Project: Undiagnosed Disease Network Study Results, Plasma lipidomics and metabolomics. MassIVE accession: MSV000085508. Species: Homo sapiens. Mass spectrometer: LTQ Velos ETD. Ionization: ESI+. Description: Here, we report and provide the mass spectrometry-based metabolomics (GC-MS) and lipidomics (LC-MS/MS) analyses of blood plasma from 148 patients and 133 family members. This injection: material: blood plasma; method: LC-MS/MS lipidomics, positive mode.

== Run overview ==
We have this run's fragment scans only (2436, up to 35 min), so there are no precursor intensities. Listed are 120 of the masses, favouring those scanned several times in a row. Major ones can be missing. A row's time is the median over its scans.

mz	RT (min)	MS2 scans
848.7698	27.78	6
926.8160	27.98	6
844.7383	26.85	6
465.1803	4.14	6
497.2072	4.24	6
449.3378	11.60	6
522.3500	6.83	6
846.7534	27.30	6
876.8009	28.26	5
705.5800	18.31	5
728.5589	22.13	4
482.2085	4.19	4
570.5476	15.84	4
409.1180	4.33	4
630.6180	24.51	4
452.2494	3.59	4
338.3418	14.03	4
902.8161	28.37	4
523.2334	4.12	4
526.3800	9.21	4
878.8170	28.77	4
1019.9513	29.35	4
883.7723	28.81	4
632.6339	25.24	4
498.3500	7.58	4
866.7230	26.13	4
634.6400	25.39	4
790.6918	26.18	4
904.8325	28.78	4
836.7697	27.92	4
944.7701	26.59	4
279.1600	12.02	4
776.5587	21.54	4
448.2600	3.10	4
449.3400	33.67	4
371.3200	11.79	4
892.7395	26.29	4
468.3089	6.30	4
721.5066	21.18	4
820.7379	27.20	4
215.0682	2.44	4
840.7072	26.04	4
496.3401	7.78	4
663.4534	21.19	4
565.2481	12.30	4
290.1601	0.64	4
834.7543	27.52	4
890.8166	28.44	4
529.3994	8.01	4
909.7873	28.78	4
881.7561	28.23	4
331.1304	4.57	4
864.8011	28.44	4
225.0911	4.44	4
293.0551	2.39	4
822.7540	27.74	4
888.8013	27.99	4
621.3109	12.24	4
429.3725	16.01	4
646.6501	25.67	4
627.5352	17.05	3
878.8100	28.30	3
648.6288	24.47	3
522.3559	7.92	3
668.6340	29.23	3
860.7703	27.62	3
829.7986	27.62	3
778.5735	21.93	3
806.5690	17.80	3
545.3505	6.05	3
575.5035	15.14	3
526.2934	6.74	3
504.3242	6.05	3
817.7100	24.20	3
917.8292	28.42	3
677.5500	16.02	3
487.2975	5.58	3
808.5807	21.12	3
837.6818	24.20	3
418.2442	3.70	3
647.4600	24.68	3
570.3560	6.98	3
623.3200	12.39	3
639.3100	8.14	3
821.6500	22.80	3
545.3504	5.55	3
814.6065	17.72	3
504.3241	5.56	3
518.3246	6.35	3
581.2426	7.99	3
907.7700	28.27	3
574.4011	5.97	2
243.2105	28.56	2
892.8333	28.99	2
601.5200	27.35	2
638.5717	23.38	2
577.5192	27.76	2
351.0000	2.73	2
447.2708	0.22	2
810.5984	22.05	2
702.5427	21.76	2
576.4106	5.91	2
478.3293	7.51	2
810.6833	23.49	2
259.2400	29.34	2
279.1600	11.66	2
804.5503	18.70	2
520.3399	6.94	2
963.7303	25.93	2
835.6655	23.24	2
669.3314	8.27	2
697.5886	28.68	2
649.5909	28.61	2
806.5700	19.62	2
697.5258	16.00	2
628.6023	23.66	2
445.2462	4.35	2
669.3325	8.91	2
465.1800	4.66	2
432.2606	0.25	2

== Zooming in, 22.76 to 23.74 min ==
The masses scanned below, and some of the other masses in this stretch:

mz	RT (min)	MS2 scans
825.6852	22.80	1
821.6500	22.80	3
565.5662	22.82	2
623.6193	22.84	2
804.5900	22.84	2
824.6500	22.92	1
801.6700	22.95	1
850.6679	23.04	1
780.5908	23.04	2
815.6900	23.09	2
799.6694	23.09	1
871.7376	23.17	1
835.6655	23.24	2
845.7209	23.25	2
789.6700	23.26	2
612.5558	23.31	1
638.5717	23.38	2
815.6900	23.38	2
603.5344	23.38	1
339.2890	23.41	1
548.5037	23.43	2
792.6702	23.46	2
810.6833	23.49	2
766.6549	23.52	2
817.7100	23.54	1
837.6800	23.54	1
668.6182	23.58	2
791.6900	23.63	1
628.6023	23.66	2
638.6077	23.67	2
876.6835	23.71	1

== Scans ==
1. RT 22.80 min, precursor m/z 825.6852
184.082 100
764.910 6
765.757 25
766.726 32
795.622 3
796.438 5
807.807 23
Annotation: Tentative composition C48H94N2O6P+. This scan alone may not settle the call.

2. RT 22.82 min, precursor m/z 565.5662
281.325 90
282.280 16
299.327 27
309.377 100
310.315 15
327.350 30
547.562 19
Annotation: Ion formula C36H73N2O2+; adduct and structure open. This scan alone may not settle the call. Some main peaks are unassigned, so the spectrum may be mixed.

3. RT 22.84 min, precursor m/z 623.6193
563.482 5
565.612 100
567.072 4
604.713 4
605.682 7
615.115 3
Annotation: Likely inorganic or metal-containing ion. This scan alone may not settle the call. (p = 0.78)

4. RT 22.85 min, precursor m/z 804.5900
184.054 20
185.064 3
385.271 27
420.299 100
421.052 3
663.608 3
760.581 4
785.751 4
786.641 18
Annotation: Ion formula C47H83NO7P+; adduct and structure open. (p = 0.98). Class: Glycerophospholipids. This scan alone may not settle the call.
Peak formulas, by exact mass: 385.271 = C18H42O6P+

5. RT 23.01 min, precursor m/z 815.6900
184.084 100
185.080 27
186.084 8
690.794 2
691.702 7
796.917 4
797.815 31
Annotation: A weak lead: SM 42:2;O2, C47H93N2O6P, [M+H]+. What was isolated is the M+2 isotope of that ion. (p = 0.53)

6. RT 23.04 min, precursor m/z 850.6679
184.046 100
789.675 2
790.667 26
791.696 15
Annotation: Tentative composition C50H93NO7P+. This scan alone may not settle the call.

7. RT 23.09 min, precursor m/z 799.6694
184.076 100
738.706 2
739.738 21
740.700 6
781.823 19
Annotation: Likely the lipid SM 41:2;O2 (C46H91N2O6P, [M+H]+). (p = 0.89).
Peak formulas, by exact mass: 184.076 = C12H10NO+

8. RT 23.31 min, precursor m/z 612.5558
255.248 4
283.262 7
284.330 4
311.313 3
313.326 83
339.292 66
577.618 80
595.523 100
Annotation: Tentative composition C37H74NO5+.

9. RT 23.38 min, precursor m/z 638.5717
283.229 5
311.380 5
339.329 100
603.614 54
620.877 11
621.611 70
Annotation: Ion formula C39H76NO5+; adduct and structure open. This scan alone may not settle the call. Some main peaks are unassigned, so the spectrum may be mixed.

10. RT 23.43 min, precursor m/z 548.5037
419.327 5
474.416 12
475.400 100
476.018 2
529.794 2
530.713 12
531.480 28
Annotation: Ion formula C35H66NO3+; adduct and structure open. This scan alone may not settle the call.

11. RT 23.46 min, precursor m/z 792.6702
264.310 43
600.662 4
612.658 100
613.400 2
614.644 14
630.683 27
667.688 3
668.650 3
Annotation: Likely the lipid HexCer 42:2;O2 (C48H91NO8, [M+H-H2O]+). This scan alone may not settle the call. (p = 0.76)

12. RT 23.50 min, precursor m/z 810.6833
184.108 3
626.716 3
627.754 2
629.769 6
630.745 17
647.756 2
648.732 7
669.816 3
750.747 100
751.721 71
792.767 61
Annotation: Tentative composition C48H92NO8+. This scan alone may not settle the call. Some main peaks are unassigned, so the spectrum may be mixed.

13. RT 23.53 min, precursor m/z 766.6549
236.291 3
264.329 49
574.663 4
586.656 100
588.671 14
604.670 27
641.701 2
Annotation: Ion formula C46H88NO7+; adduct and structure open. This scan alone may not settle the call. Some main peaks are unassigned, so the spectrum may be mixed.

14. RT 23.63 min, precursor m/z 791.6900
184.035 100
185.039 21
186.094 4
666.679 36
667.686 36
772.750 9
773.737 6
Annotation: Tentative composition C45H94N2O6P+. What was isolated is the M+2 isotope of that ion.

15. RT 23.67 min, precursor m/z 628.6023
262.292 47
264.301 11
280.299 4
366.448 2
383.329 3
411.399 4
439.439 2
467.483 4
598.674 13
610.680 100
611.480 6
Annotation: Ion formula C42H78NO2+; adduct and structure open. This scan alone may not settle the call. Some main peaks are unassigned, so the spectrum may be mixed.

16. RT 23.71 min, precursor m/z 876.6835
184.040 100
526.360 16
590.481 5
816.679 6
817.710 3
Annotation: Likely the lipid PC O-44:6 (C52H94NO7P, [M+H]+). This scan alone may not settle the call. (p = 0.75).
Peak formulas, by exact mass: 184.040 = C11H6NO2+

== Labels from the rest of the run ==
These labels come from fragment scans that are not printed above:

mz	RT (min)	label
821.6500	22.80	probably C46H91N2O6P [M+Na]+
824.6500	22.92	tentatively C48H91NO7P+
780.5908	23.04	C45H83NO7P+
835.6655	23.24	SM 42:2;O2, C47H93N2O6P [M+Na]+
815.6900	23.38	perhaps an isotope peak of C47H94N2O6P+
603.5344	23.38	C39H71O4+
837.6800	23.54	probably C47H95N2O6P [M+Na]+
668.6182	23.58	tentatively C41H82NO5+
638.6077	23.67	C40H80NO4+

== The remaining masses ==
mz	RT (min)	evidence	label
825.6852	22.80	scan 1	tentatively C48H94N2O6P+
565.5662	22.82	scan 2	probably C36H73N2O2+ (the spectrum may be mixed)
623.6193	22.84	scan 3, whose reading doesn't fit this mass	unknown
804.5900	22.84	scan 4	probably C47H83NO7P+
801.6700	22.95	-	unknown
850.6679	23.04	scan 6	tentatively C50H93NO7P+
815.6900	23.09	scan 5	perhaps an isotope peak of C47H94N2O6P+
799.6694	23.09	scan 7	likely SM 41:2;O2, C46H91N2O6P [M+H]+
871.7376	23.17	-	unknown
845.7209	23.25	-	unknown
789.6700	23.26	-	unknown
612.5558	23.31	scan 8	tentatively C37H74NO5+
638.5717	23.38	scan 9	probably C39H76NO5+ (the spectrum may be mixed)
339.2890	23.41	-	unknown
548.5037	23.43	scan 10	probably C35H66NO3+
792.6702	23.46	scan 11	likely HexCer 42:2;O2, C48H91NO8 [M+H-H2O]+
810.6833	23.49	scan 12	tentatively C48H92NO8+ (the spectrum may be mixed)
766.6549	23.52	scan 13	probably C46H88NO7+ (the spectrum may be mixed)
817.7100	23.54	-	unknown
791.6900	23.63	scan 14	perhaps an isotope peak of C45H94N2O6P+
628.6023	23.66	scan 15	probably C42H78NO2+ (the spectrum may be mixed)
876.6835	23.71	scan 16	likely PC O-44:6, C52H94NO7P [M+H]+